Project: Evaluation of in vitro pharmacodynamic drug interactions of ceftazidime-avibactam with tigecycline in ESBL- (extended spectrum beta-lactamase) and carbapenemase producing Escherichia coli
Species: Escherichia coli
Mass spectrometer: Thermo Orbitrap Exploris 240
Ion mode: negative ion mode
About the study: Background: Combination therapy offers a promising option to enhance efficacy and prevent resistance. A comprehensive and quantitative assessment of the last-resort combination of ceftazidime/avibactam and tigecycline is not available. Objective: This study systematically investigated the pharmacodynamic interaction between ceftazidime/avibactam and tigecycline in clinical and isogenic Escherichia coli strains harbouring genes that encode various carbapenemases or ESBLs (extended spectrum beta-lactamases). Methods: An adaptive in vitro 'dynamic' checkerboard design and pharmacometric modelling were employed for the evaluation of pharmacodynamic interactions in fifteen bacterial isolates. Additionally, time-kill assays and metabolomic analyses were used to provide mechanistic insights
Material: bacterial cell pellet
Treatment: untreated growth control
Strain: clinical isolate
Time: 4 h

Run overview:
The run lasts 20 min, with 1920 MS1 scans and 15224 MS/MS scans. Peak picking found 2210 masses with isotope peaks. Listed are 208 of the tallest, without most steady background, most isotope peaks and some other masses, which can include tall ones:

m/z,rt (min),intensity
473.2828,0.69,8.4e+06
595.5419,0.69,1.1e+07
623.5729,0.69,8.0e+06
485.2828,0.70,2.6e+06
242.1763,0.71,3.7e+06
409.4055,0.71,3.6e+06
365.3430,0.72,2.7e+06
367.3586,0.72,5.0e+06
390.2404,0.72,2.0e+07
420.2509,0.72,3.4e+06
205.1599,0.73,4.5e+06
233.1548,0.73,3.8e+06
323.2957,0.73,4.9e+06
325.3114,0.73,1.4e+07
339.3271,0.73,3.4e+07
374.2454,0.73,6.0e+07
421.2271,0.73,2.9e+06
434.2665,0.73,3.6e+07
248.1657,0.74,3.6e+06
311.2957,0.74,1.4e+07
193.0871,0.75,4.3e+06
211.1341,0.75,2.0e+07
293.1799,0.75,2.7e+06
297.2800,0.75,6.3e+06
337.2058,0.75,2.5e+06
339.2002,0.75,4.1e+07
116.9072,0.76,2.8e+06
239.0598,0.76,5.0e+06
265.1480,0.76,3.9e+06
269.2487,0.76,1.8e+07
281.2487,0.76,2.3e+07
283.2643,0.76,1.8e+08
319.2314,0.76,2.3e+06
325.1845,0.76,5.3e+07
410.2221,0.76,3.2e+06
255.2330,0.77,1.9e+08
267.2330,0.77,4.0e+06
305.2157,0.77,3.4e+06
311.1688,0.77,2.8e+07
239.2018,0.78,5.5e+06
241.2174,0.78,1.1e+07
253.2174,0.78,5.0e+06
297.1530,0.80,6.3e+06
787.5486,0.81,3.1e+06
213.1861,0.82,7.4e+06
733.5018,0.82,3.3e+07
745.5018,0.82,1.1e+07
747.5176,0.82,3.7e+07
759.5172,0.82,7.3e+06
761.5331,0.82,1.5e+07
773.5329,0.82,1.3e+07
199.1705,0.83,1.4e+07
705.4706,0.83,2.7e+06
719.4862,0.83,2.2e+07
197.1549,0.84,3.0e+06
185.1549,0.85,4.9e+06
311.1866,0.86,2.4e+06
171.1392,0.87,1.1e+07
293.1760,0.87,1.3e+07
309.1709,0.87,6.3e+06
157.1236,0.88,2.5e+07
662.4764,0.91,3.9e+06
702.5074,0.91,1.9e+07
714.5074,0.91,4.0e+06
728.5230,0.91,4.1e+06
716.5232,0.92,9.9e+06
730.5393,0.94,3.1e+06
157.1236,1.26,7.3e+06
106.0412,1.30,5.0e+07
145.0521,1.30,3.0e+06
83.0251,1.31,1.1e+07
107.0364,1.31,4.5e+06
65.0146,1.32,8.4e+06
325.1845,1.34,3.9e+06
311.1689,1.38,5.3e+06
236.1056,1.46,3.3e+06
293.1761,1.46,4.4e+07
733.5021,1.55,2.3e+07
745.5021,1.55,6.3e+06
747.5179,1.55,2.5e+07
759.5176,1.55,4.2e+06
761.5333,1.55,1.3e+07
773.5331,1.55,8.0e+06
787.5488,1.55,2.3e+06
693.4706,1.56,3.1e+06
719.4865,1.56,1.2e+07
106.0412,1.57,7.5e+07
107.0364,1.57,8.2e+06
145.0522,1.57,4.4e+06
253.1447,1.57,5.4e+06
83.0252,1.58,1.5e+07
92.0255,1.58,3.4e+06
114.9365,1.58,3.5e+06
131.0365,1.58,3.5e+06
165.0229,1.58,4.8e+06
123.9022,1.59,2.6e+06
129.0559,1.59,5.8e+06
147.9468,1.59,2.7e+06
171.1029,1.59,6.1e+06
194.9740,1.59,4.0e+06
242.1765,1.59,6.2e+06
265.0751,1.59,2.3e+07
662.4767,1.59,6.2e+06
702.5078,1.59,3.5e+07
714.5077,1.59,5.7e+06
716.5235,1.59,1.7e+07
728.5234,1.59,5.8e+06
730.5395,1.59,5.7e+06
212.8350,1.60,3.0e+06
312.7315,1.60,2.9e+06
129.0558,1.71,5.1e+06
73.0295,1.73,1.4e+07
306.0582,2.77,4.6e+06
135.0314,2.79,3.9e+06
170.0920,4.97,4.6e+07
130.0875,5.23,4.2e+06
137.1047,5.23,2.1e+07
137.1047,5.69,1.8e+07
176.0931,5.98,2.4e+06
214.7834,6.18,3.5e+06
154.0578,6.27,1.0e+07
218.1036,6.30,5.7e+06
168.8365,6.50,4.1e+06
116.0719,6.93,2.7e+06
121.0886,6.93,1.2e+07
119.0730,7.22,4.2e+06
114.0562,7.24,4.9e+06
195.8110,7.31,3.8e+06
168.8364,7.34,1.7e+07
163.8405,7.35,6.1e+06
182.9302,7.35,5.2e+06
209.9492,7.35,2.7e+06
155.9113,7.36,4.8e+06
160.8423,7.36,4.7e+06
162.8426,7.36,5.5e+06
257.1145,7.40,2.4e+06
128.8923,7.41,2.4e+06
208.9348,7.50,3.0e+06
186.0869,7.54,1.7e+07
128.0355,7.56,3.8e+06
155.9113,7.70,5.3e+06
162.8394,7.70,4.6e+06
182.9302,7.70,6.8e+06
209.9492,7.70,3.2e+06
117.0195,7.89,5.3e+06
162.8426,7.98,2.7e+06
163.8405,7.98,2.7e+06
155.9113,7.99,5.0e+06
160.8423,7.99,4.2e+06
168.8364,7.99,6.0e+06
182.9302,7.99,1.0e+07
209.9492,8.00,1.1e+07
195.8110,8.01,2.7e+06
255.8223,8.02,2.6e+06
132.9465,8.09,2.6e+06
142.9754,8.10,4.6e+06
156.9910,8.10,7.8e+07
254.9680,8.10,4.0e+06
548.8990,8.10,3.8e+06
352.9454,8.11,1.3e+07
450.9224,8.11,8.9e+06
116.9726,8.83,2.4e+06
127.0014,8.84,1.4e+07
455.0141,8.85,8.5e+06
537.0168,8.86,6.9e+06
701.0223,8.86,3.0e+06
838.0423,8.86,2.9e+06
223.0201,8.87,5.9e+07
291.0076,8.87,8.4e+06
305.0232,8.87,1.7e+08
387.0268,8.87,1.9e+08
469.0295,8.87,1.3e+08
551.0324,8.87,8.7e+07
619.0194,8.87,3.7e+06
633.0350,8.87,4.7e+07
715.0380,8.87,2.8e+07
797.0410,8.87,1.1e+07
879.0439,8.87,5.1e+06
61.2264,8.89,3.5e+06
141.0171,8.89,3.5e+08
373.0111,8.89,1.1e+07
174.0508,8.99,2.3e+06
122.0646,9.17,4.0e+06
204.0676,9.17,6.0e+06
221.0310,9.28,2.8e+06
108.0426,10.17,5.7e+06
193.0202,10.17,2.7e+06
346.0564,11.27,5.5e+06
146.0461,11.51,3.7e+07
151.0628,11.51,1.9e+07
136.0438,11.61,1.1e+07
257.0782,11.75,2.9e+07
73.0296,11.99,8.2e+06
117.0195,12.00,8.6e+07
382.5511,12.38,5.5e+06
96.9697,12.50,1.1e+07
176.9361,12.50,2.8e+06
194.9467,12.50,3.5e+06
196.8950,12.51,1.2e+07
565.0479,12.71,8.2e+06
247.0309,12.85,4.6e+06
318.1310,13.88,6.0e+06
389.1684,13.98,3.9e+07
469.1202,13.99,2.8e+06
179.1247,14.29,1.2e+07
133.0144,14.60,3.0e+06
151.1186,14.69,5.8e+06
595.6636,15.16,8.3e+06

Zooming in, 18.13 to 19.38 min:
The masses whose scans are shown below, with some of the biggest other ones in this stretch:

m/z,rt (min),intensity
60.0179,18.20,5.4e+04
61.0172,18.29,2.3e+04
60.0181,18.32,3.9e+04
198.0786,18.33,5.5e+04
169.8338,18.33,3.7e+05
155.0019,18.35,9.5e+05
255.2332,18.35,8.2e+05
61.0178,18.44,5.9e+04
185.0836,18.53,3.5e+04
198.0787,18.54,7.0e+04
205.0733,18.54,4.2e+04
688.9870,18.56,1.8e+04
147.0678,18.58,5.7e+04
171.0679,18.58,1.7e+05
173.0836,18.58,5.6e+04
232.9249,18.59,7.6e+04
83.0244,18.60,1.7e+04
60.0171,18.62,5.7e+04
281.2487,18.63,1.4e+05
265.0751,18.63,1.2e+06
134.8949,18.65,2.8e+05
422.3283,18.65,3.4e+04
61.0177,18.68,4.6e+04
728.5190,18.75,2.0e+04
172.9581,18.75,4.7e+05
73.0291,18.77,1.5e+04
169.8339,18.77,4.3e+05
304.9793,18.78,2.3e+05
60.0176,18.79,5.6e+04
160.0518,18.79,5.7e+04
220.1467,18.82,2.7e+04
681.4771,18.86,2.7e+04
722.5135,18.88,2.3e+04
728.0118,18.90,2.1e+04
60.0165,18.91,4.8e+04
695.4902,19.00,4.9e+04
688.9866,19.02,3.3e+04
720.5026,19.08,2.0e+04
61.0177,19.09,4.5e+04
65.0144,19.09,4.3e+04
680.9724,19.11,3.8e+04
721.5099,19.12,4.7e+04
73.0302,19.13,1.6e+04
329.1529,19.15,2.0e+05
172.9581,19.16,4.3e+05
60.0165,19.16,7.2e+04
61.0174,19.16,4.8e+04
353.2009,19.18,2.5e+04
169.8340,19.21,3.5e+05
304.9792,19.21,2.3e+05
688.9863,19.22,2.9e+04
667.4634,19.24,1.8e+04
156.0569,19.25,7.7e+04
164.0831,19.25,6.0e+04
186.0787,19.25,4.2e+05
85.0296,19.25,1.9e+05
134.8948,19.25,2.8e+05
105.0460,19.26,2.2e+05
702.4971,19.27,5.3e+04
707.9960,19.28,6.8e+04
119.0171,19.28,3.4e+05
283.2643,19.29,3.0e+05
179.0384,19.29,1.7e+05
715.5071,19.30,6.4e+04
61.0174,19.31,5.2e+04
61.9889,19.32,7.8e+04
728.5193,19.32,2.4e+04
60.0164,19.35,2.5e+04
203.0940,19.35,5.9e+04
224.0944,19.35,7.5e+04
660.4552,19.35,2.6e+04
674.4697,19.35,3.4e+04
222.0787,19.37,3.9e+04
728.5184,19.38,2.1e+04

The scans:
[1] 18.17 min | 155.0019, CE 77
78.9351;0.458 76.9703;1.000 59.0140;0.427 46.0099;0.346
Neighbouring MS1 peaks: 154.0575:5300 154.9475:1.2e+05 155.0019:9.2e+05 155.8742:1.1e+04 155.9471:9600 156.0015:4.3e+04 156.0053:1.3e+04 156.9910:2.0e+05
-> Tentative composition C3H7O5S-.
Peak assignments: m/z 76.9703 CHO2S- (C2H6O3 lost) | m/z 59.0140 C2H3O2- (CH4O3S lost)
Ranked candidates for C3H8O5S [M-H]-: methyl 2,2-dihydroxyethanesulfonate, COS(=O)(=O)CC(O)O, p=8% | 2-hydroxypropan-2-yl hydrogen sulfate, CC(C)(O)OS(=O)(=O)O, p=4% | other, p=88%

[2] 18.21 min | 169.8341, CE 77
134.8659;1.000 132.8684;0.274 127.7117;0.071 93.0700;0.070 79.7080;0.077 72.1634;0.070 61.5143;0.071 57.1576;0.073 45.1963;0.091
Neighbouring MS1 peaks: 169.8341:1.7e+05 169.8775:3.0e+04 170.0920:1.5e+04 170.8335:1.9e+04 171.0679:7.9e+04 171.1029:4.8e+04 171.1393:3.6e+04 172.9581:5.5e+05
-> Likely inorganic or metal-containing ion. This scan alone may not settle the call.

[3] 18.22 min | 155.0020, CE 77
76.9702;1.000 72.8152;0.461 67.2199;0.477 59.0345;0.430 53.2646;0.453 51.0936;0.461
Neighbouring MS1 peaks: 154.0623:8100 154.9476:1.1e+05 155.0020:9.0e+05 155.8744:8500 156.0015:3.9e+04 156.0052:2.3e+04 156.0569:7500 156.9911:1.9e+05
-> Ion formula C3H7O5S-; adduct and structure open. This scan alone may not settle the call.

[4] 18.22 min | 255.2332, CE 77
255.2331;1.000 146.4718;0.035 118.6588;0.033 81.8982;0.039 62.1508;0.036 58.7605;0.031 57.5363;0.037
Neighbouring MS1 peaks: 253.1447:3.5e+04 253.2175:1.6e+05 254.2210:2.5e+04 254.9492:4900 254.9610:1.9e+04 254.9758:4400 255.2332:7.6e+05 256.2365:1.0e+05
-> Ion formula C16H31O2-; adduct and structure open. This scan alone may not settle the call.

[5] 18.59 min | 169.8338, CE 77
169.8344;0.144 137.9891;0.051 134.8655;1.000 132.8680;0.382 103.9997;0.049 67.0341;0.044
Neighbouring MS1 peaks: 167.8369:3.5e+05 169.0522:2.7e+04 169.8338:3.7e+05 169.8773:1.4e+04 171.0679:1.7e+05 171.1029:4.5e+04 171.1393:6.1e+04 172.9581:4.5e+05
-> Likely inorganic or metal-containing ion. This scan alone may not settle the call.

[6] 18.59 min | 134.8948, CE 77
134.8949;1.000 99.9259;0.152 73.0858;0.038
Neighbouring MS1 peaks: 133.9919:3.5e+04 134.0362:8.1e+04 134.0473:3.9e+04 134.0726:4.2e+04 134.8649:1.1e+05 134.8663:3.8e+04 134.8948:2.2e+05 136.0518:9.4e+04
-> Likely inorganic or metal-containing ion. This scan alone may not settle the call.

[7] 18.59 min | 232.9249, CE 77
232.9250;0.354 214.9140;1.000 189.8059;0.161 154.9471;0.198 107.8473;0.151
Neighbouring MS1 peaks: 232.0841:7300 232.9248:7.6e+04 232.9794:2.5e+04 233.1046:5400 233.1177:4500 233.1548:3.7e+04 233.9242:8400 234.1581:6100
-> Likely inorganic or metal-containing ion.

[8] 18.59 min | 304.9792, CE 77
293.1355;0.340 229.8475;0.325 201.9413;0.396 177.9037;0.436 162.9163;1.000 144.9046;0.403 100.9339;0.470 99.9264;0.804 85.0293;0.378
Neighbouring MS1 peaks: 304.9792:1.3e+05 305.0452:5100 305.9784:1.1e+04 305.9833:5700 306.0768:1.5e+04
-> Likely inorganic or metal-containing ion.

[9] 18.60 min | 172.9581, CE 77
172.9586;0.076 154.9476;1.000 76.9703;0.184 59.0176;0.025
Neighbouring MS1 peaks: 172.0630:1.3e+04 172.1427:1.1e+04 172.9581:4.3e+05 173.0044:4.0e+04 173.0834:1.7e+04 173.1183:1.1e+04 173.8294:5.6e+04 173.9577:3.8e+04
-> Tentative composition C2H5O5S2-. This scan alone may not settle the call.
Peak assignments: m/z 172.9586 precursor | m/z 154.9476 C2H3O4S2- (H2O lost) | m/z 76.9703 CHO2S- (CH4O3S lost)

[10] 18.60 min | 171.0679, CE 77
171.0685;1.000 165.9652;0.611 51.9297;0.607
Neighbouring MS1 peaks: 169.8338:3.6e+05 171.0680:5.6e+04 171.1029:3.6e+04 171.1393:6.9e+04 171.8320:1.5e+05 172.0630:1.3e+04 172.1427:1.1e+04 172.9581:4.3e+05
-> Tentative composition C9H7N4-. This scan alone may not settle the call. The spectrum may be mixed.

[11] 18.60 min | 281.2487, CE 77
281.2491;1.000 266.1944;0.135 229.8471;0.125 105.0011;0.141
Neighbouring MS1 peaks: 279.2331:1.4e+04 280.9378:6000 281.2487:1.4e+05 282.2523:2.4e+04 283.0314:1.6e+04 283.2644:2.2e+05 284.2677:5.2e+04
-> Ion formula C18H33O2-; adduct and structure open.

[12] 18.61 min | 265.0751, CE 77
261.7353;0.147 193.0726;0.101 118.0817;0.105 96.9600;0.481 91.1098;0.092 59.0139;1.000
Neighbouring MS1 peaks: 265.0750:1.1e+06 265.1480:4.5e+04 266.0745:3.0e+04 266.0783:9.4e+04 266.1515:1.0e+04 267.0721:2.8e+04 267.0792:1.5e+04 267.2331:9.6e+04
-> Tentative composition C10H17O6S-.
Peak assignments: m/z 193.0726 C7H13O6- (C3H4S lost) | m/z 96.9600 HO4S- | m/z 59.0139 C2H3O2-

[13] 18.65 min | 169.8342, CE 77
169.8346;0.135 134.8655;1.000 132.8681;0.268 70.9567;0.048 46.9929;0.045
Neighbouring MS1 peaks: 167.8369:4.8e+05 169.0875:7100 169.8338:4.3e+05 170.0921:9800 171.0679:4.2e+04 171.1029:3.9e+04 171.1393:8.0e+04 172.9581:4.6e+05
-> Likely inorganic or metal-containing ion.

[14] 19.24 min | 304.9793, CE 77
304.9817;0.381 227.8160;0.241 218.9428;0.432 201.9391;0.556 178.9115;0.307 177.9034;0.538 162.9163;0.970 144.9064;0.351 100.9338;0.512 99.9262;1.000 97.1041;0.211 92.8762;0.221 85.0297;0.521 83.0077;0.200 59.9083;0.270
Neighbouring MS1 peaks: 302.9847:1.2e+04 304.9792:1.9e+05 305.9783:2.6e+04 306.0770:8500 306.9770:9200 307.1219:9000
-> Likely inorganic or metal-containing ion.

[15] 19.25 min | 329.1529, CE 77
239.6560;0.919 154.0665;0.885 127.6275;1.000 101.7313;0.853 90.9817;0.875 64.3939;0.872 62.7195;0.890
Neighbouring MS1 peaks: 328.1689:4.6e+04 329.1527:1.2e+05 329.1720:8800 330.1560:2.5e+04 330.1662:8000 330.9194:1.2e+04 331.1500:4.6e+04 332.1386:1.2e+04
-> Tentative composition C17H26ClO4-. This scan alone may not settle the call. Some main peaks are unassigned, so the spectrum may be mixed.

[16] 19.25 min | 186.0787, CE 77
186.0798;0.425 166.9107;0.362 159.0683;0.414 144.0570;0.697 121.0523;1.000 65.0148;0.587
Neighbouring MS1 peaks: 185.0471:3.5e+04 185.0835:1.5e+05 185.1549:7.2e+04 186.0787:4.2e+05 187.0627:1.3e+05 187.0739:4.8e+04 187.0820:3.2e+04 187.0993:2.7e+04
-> Likely formula C9H9N5 ([M-H]-, ion C9H8N5-).
Peak assignments: m/z 186.0798 precursor | m/z 159.0683 C8H7N4- (HCN lost) | m/z 144.0570 C8H6N3- (CH2N2 lost) | m/z 121.0523 C5H5N4- (C4H3N lost) | m/z 65.0148 C3HN2-

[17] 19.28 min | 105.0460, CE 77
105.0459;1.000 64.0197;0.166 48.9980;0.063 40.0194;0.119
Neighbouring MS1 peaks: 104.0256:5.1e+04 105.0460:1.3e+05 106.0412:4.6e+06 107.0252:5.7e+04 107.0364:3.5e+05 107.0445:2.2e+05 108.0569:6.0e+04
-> Ion formula C6H5N2-; adduct and structure open.
Peak assignments: m/z 105.0459 precursor | m/z 64.0197 C4H2N- (C2H3N lost) | m/z 40.0194 C2H2N- (C4H3N lost)

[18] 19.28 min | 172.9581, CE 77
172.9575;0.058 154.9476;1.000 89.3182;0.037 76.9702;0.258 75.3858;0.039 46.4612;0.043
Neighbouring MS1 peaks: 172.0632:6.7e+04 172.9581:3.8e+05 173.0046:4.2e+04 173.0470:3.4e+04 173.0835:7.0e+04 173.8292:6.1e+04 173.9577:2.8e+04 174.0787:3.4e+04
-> Tentative composition C2H5O5S2-. This scan alone may not settle the call.
Peak assignments: m/z 172.9575 precursor | m/z 154.9476 C2H3O4S2- (H2O lost) | m/z 76.9702 CHO2S- (CH4O3S lost)

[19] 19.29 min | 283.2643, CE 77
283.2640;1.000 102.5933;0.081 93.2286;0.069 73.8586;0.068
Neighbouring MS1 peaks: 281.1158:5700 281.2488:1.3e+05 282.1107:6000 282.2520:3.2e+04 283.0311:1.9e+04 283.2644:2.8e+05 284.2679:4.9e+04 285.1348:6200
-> Ion formula C18H35O2-; adduct and structure open. This scan alone may not settle the call.

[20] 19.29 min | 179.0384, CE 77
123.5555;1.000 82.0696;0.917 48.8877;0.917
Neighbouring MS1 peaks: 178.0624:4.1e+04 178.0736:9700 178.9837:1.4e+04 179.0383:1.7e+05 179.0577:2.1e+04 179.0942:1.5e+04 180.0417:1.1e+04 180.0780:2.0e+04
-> Tentative composition C6H11O4S-. This scan alone may not settle the call. Some main peaks are unassigned, so the spectrum may be mixed.

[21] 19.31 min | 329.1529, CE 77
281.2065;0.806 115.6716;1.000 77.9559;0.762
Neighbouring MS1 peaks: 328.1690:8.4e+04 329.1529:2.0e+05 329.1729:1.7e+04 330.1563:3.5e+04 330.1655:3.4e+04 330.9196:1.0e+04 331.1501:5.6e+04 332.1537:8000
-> Tentative composition C17H26ClO4-. This scan alone may not settle the call. Some main peaks are unassigned, so the spectrum may be mixed.

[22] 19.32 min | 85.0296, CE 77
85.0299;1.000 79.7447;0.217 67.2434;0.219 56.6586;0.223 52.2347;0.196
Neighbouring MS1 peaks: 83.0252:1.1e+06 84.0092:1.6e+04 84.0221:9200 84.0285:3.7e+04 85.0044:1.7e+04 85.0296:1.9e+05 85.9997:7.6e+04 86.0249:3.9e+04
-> Tentative composition C4H5O2-. This scan alone may not settle the call.

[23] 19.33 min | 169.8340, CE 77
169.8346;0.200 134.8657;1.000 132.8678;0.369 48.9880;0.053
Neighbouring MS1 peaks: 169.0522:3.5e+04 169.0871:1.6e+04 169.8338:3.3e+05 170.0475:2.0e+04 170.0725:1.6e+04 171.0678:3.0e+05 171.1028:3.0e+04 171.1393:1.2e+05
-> Likely inorganic or metal-containing ion. This scan alone may not settle the call.

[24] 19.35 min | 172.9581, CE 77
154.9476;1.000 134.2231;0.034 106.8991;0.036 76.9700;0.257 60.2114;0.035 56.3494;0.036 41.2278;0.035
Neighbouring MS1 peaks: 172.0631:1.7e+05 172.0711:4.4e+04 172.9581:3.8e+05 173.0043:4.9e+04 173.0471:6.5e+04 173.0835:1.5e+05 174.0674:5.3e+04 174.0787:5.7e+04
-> Tentative composition C2H5O5S2-. This scan alone may not settle the call.
Peak assignments: m/z 154.9476 C2H3O4S2- (H2O lost) | m/z 76.9700 CHO2S- (CH4O3S lost)

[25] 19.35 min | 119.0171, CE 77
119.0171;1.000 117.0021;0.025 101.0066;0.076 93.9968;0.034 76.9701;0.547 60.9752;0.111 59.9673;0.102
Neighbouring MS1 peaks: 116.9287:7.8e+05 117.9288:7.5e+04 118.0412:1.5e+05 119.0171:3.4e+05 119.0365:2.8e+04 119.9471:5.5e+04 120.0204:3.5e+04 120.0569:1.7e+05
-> Tentative composition C4H7O2S-. Likely class: Sulfonyls.
Peak assignments: m/z 119.0171 precursor | m/z 101.0066 C4H5OS- (H2O lost) | m/z 76.9701 CHO2S- (C3H6 lost) | m/z 60.9752 CHOS- (C3H6O lost)

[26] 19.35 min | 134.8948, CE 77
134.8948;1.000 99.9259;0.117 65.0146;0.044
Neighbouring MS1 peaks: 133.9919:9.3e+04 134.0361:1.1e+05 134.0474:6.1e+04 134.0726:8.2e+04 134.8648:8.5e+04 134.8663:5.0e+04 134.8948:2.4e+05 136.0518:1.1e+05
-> Likely inorganic or metal-containing ion. This scan alone may not settle the call. The spectrum may be mixed.

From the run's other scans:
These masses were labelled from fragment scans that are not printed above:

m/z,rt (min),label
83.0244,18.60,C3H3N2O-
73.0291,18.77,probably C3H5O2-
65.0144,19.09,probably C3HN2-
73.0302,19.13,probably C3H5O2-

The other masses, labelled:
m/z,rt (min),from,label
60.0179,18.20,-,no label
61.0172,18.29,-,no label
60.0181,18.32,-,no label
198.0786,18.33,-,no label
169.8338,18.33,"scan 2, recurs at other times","probably an inorganic or metal-containing ion (perhaps background, or a peak's tail)"
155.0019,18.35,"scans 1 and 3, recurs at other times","tentatively C3H7O5S- (perhaps background, or a peak's tail)"
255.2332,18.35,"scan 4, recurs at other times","probably C16H31O2- (perhaps background, or a peak's tail)"
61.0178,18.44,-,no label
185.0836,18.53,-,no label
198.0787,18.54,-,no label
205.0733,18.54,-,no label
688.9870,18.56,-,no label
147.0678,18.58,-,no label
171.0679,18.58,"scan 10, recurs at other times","tentatively C9H7N4- (the spectrum may be mixed) (perhaps background, or a peak's tail)"
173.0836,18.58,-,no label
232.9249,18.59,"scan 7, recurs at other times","probably an inorganic or metal-containing ion (perhaps background, or a peak's tail)"
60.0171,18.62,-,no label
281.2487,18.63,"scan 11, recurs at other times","probably C18H33O2- (perhaps background, or a peak's tail)"
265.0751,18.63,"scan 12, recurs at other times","tentatively C10H17O6S- (perhaps background, or a peak's tail)"
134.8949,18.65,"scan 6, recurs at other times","probably an inorganic or metal-containing ion (perhaps background, or a peak's tail)"
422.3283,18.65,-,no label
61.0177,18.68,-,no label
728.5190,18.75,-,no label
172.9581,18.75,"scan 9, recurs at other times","tentatively C2H5O5S2- (perhaps background, or a peak's tail)"
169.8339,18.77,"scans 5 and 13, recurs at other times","probably an inorganic or metal-containing ion (perhaps background, or a peak's tail)"
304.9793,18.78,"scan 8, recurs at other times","probably an inorganic or metal-containing ion (perhaps background, or a peak's tail)"
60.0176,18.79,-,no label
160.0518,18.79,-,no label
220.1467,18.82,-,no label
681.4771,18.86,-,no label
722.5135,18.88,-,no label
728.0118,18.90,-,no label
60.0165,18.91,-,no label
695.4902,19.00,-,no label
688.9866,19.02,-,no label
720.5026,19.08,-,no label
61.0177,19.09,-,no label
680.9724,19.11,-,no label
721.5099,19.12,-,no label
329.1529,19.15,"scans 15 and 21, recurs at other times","tentatively C17H26ClO4- (the spectrum may be mixed) (perhaps background, or a peak's tail)"
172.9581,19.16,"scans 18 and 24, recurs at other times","tentatively C2H5O5S2- (perhaps background, or a peak's tail)"
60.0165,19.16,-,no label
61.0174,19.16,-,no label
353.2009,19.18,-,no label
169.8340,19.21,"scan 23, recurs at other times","probably an inorganic or metal-containing ion (perhaps background, or a peak's tail)"
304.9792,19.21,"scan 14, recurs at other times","probably an inorganic or metal-containing ion (perhaps background, or a peak's tail)"
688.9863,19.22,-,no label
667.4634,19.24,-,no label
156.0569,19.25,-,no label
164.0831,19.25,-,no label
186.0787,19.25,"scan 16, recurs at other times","probably C9H9N5 [M-H]- (perhaps background, or a peak's tail)"
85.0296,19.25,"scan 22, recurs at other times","tentatively C4H5O2- (perhaps background, or a peak's tail)"
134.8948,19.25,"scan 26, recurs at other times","probably an inorganic or metal-containing ion (perhaps background, or a peak's tail)"
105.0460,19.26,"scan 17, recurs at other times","C6H5N2- (perhaps background, or a peak's tail)"
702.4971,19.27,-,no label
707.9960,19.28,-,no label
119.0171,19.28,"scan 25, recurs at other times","tentatively C4H7O2S- (perhaps background, or a peak's tail)"
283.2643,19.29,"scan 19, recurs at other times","probably C18H35O2- (perhaps background, or a peak's tail)"
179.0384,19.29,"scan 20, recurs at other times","tentatively C6H11O4S- (the spectrum may be mixed) (perhaps background, or a peak's tail)"
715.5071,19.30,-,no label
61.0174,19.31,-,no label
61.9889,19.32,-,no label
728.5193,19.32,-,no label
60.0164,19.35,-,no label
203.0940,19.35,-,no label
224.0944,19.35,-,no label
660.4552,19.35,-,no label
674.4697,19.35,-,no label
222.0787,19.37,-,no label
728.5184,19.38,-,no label